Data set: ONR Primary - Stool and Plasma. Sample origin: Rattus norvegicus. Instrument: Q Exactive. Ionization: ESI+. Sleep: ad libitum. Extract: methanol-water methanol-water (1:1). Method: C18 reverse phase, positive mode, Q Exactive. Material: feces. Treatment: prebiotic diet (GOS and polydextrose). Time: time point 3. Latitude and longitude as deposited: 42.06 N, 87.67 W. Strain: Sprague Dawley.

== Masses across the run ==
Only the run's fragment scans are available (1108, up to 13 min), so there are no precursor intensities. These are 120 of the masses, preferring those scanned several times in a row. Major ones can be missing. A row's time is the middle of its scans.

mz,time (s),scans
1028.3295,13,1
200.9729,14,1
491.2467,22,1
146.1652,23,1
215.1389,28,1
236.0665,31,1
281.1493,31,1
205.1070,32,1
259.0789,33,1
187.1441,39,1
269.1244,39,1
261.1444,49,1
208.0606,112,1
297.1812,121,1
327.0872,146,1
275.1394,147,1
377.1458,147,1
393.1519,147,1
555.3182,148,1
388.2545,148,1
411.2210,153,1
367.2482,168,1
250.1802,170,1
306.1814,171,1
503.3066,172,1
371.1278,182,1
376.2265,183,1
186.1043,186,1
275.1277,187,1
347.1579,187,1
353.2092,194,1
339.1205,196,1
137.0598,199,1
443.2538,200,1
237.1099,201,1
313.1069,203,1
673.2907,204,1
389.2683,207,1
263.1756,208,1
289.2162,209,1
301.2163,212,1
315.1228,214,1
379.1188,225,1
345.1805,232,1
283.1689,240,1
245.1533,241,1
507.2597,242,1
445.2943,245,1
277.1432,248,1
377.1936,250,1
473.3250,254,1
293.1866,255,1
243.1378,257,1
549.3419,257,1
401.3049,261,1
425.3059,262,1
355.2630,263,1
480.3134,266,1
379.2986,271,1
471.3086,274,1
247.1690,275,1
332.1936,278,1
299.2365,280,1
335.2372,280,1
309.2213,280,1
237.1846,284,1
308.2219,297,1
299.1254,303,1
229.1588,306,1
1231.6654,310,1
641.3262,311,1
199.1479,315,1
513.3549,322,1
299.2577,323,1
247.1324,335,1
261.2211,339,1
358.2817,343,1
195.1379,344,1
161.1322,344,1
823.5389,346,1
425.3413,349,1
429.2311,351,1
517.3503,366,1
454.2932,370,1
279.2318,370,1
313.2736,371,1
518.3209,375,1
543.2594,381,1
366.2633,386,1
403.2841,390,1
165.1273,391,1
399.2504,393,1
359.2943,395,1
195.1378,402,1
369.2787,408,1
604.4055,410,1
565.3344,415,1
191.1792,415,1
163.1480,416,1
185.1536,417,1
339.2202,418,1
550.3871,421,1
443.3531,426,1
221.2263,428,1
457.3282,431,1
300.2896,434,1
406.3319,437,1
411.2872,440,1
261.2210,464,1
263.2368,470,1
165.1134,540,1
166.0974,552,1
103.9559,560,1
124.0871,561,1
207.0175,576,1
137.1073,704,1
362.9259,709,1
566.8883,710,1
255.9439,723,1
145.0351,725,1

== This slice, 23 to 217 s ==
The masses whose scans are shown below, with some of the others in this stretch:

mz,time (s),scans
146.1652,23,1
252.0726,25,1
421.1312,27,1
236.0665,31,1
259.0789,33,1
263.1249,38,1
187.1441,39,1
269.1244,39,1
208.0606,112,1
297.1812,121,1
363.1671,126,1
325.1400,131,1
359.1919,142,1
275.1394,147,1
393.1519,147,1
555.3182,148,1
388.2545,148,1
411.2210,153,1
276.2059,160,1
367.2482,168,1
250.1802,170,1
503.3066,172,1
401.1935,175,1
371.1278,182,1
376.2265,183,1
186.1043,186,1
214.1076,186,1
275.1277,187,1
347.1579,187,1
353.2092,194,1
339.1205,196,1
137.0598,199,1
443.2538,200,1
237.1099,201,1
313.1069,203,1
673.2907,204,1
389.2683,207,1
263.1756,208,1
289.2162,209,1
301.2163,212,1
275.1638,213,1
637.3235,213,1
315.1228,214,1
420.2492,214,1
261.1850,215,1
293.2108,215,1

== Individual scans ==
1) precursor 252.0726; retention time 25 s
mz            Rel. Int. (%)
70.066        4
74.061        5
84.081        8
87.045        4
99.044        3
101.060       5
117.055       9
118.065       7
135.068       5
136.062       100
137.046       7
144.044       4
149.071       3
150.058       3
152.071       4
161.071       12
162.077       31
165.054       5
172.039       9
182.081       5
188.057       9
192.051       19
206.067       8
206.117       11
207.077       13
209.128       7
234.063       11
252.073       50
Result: Likely 2-(9H-purin-6-ylamino)butanedioic acid, O=C(O)CC(Nc1ncnc2[nH]cnc12)C(=O)O (C9H9N5O4, [M+H]+). Confidence 0.73.
Peaks:
252.073 precursor
234.063 C9H8N5O3+
206.067 C8H8N5O2+
192.051 C7H6N5O2+ (piece *C(Nc1ncnc2[nH]cnc12)C(=O)O)
188.057 C8H6N5O+
162.077 C7H8N5+
161.071 C7H7N5+•
137.046 C5H5N4O+
136.062 C5H6N5+ protonated adenine
87.045 C4H7O2+
Structure candidates for C9H9N5O4 [M+H]+, most likely first:
2-(9H-purin-6-ylamino)butanedioic acid, O=C(O)CC(Nc1ncnc2[nH]cnc12)C(=O)O: 0.73
2-(6-aminopurin-9-yl)butanedioic acid, Nc1ncnc2c1ncn2C(CC(=O)O)C(=O)O: 0.08
not listed: 0.19

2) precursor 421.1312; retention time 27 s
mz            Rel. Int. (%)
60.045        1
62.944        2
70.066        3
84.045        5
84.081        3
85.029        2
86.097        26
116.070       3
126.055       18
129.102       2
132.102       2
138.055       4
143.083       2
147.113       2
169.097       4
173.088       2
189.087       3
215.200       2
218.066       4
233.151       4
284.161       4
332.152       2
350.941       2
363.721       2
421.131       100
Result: Low-mass fragments fit 147.113 C6H15N2O2+, 132.102 C6H14NO2+, 129.102 C6H13N2O+, 126.055 C6H8NO2+, 116.070 C5H10NO2+, 86.097 C5H12N+, 85.029 C4H5O2+, 84.081 C5H10N+, 84.045 C4H6NO+, 70.066 C4H8N+, 60.045 C2H6NO+.

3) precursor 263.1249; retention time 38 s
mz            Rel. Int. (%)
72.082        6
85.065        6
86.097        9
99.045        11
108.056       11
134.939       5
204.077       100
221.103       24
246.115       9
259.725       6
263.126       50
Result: Formula candidates: C11H15N6O2+ 0.61. If C11H15N6O2+: peaks explained: 221.103 C10H13N4O2+, 204.077 C10H10N3O2+, 108.056 C5H6N3+, 99.045 C5H7O2+, 86.097 C5H12N+, 85.065 C5H9O+, 72.082 C4H10N+.

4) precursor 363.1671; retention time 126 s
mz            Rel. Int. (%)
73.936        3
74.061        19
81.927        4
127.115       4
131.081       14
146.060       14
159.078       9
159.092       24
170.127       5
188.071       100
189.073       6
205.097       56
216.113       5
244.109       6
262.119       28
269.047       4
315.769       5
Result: [M+H]+ of C17H22N4O5; a weak lead is CC(O)C(N)C(=O)NCC(=O)NC(Cc1c[nH]c2ccccc12)C(=O)O or something close to it. Confidence 0.51.
Peaks:
262.119 C13H16N3O3+
244.109 C13H14N3O2+
216.113 C12H14N3O+
205.097 C11H13N2O2+
188.071 C11H10NO2+
159.092 C10H11N2+
159.078 C6H11N2O3+
146.060 C9H8NO+
131.081 C5H11N2O2+
74.061 C3H8NO+

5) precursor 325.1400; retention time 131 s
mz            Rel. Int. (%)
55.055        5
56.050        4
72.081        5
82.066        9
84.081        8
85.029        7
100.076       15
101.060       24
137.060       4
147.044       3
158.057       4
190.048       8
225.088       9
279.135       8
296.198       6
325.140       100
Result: Neutral losses: CH2O2 to 279.135. Formula candidates: C15H21N2O6+ 0.59. If right, neutral C15H20N2O6, [M+H]+. If C15H21N2O6+: assigned product ions: 279.135 C14H19N2O4+, 225.088 C10H13N2O4+, 147.044 C9H7O2+, 137.060 C8H9O2+, 101.060 C5H9O2+, 100.076 C5H10NO+, 85.029 C4H5O2+, 84.081 C5H10N+, 82.066 C5H8N+, 72.081 C4H10N+, 56.050 C3H6N+, 55.055 C4H7+.

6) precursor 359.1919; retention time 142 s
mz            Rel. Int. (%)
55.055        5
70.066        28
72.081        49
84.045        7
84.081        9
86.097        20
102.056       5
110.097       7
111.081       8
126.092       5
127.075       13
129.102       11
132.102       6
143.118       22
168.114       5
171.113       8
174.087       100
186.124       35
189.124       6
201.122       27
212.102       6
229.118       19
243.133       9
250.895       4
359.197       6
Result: Low-mass fragments fit 174.087 C6H12N3O3+, 171.113 C8H15N2O2+, 143.118 C7H15N2O+, 132.102 C6H14NO2+, 129.102 C6H13N2O+, 127.075 C7H11O2+, 126.092 C7H12NO+, 111.081 C7H11O+, 110.097 C7H12N+, 86.097 C5H12N+, 84.081 C5H10N+, 84.045 C4H6NO+, 72.081 C4H10N+, 70.066 C4H8N+.

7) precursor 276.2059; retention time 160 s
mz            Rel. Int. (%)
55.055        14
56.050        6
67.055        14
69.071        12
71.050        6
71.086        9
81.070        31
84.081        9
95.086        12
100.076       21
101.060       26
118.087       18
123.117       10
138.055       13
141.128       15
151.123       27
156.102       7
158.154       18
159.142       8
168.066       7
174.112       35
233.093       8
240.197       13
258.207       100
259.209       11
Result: Low-mass fragments fit 158.154 C9H20NO+, 151.123 C9H15N2+, 141.128 C9H17O+, 123.117 C9H15+, 100.076 C5H10NO+, 95.086 C7H11+, 84.081 C5H10N+, 81.070 C6H9+, 71.050 C4H7O+, 56.050 C3H6N+.

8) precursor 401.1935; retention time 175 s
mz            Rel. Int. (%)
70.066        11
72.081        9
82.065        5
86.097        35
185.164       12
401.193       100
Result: Low-mass fragments fit 86.097 C5H12N+, 82.065 C5H8N+, 72.081 C4H10N+, 70.066 C4H8N+.

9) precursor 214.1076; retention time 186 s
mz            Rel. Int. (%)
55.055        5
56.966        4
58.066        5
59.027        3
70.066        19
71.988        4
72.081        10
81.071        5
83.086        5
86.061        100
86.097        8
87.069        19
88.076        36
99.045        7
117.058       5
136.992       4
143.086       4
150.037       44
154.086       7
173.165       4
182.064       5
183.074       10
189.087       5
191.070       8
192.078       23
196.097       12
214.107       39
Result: Ion C10H16NO4+, likely [M+H]+ of C10H15NO4; structure open. Confidence 0.73.
Peaks:
214.107 precursor
196.097 C10H14NO3+
154.086 C8H12NO2+
99.045 C5H7O2+
88.076 C4H10NO+
86.097 C5H12N+
86.061 C4H8NO+
83.086 C6H11+
81.071 C6H9+
72.081 C4H10N+
70.066 C4H8N+
58.066 C3H8N+
55.055 C4H7+

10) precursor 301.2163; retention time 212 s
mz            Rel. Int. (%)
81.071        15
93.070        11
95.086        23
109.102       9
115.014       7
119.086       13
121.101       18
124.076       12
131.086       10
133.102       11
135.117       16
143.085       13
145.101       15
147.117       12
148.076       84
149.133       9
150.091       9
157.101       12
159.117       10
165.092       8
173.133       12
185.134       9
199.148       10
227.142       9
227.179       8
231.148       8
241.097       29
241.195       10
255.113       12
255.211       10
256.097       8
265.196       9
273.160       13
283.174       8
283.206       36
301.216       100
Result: Composition C20H29O2+; not identified further. Confidence 0.93.
Peaks:
301.216 precursor
283.206 C20H27O+
265.196 C20H25+
255.211 C19H27+
241.195 C18H25+
227.179 C17H23+
199.148 C15H19+
185.134 C14H17+
173.133 C13H17+
165.092 C10H13O2+
159.117 C12H15+
157.101 C12H13+
149.133 C11H17+
147.117 C11H15+
145.101 C11H13+
143.085 C11H11+
135.117 C10H15+
133.102 C10H13+
131.086 C10H11+
121.101 C9H13+
119.086 C9H11+
109.102 C8H13+
95.086 C7H11+
93.070 C7H9+
81.071 C6H9+
Structure candidates for C20H30O3 [M+H-H2O]+, most likely first:
Oxymesterone, CC12CCC(=O)C(O)=C1CCC1C2CCC2(C)C1CCC2(C)O: 0.14
not listed: 0.86

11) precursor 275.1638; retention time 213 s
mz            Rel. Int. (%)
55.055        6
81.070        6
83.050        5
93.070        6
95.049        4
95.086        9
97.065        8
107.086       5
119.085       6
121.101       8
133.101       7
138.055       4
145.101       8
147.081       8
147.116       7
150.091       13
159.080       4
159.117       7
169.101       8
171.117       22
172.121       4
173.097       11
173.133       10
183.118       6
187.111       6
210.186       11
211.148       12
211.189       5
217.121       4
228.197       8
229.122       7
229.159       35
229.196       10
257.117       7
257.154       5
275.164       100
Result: Ion C17H23O3+, likely [M+H]+ of C17H22O3; structure open. Confidence 0.86.
Peaks:
275.164 precursor
257.154 C17H21O2+
229.159 C16H21O+
229.122 C15H17O2+
211.148 C16H19+
187.111 C13H15O+
183.118 C14H15+
173.133 C13H17+
173.097 C12H13O+
171.117 C13H15+
169.101 C13H13+
159.117 C12H15+
159.080 C11H11O+
147.116 C11H15+
147.081 C10H11O+
145.101 C11H13+
133.101 C10H13+
121.101 C9H13+
119.085 C9H11+
107.086 C8H11+
97.065 C6H9O+
95.086 C7H11+
95.049 C6H7O+
93.070 C7H9+
83.050 C5H7O+
81.070 C6H9+
55.055 C4H7+
Structure candidates for C17H22O3 [M+H]+, most likely first:
CC12CCCC3(OC1=O)C2CC=C1CC(=O)CCC13C: 0.33
CC12CCC(=O)C=C1CCC1C2=CCCC1(C)C(=O)O: 0.06
CC1(C(=O)O)CCCC2(C)C3=CC(=O)CCC3=CCC12: 0.05
not listed: 0.56

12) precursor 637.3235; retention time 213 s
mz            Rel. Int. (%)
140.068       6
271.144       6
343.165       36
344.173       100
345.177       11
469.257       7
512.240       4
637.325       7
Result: Ion C34H45N4O8+, likely [2M+H]+ of C17H22N2O4; structure open. Another ion of the same compound would help confirm this. Confidence 0.81.
Peaks:
637.325 precursor
469.257 C23H37N2O8+
344.173 C19H24N2O4+•
343.165 C19H23N2O4+
271.144 C16H19N2O2+

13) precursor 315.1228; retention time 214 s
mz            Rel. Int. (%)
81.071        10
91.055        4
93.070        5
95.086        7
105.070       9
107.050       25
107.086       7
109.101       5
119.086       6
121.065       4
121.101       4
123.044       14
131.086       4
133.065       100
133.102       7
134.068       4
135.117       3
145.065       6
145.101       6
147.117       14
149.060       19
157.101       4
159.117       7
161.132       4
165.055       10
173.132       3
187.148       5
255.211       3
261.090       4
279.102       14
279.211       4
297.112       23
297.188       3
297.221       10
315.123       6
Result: Ion C18H19O5+, likely [M+H]+ of C18H18O5; structure open. Confidence 0.94. Likely class: Furanoid lignans.
Peaks:
315.123 precursor
297.112 C18H17O4+
279.102 C18H15O3+
165.055 C9H9O3+
159.117 C12H15+
149.060 C9H9O2+
147.117 C11H15+
145.101 C11H13+
145.065 C10H9O+
133.102 C10H13+
133.065 C9H9O+
131.086 C10H11+
123.044 C7H7O2+
121.065 C8H9O+
119.086 C9H11+
109.101 C8H13+
107.086 C8H11+
107.050 C7H7O+
105.070 C8H9+
95.086 C7H11+
93.070 C7H9+
81.071 C6H9+
Structure candidates for C18H18O5 [M+H]+, most likely first:
5-Hydroxyenterolactone, O=C1OCC(Cc2cccc(O)c2)C1Cc1cc(O)cc(O)c1: 0.26
4'-Hydroxyenterolactone, O=C1OCC(Cc2ccc(O)c(O)c2)C1Cc1cccc(O)c1: 0.10
4-Hydroxyenterolactone, O=C1OCC(Cc2cccc(O)c2)C1Cc1ccc(O)c(O)c1: 0.08
6'-Hydroxyenterolactone, O=C1OCC(Cc2cc(O)ccc2O)C1Cc1cccc(O)c1: 0.04
6-Hydroxyenterolactone, O=C1OCC(Cc2cccc(O)c2)C1Cc1cc(O)ccc1O: 0.04
not listed: 0.48

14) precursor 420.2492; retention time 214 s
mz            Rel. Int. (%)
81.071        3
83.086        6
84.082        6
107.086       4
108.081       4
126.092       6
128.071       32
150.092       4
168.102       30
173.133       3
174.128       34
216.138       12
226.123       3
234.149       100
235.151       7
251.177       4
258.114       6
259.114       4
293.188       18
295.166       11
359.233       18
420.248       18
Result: Best ion formula, uncertain: C22H34N3O5+. Confidence 0.76.
Peaks:
420.248 precursor
359.233 C21H31N2O3+
295.166 C15H23N2O4+
234.149 C14H20NO2+
216.138 C14H18NO+
174.128 C12H16N+
168.102 C9H14NO2+
128.071 C6H10NO2+
126.092 C7H12NO+
108.081 C7H10N+
107.086 C8H11+
84.082 C5H10N+
83.086 C6H11+

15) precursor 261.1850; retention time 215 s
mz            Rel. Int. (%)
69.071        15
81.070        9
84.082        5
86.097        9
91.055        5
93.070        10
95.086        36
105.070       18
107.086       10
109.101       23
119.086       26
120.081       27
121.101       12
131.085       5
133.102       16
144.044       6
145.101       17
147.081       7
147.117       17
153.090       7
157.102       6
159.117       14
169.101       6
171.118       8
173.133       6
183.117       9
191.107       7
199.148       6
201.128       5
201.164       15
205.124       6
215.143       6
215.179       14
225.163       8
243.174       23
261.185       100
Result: Neutral losses: H2O to 243.174, 2 H2O to 225.163, CH2O2 to 215.179, C2H4O2 to 201.164. Low-mass fragments fit 173.133 C13H17+, 171.118 C13H15+, 159.117 C12H15+, 157.102 C12H13+, 147.117 C11H15+, 145.101 C11H13+, 133.102 C10H13+, 131.085 C10H11+, 121.101 C9H13+, 119.086 C9H11+, 109.101 C8H13+, 107.086 C8H11+, 105.070 C8H9+, 95.086 C7H11+, 93.070 C7H9+, 91.055 C7H7+, 86.097 C5H12N+, 81.070 C6H9+.

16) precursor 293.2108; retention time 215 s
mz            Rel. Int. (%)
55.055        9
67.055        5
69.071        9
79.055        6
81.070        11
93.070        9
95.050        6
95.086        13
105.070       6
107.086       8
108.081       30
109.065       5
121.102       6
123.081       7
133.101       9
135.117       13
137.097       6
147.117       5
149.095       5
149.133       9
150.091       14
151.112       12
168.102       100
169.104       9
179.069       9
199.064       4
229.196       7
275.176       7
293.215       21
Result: Composition C18H29O3+; not identified further. Some main peaks are unassigned, so the spectrum may be mixed.

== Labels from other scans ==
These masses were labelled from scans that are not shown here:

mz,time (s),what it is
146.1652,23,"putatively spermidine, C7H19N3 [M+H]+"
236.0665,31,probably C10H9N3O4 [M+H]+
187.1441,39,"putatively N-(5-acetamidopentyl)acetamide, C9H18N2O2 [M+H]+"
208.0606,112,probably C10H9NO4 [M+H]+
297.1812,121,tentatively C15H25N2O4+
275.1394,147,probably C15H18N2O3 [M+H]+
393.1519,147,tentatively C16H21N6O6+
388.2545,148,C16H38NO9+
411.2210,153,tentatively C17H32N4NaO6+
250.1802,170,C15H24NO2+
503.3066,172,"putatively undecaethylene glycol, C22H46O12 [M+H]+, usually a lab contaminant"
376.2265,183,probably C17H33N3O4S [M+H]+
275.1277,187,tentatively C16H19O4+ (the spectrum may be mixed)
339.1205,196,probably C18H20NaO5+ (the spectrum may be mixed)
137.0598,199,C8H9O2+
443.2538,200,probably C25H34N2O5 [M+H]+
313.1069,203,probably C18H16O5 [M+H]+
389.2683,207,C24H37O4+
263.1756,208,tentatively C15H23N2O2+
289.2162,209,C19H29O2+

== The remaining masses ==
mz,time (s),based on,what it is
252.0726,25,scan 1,"likely 2-(9H-purin-6-ylamino)butanedioic acid, C9H9N5O4 [M+H]+"
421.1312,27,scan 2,not assigned
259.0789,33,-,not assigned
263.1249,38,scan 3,not assigned
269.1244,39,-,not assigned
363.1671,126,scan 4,"tentatively CC(O)C(N)C(=O)NCC(=O)NC(Cc1c[nH]c2ccccc12)C(=O)O or an isomer, C17H22N4O5 [M+H]+"
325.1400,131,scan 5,not assigned
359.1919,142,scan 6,not assigned
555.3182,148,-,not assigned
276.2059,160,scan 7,not assigned
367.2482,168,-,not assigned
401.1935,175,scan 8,not assigned
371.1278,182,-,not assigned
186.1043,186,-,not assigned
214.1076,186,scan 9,probably C10H15NO4 [M+H]+
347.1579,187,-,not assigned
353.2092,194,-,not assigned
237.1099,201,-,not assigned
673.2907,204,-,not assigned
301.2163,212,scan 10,C20H29O2+
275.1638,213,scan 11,probably C17H22O3 [M+H]+
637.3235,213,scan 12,probably C17H22N2O4 [2M+H]+
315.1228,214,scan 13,probably C18H18O5 [M+H]+
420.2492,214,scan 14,tentatively C22H34N3O5+
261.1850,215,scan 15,not assigned
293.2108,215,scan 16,probably C18H29O3+ (the spectrum may be mixed)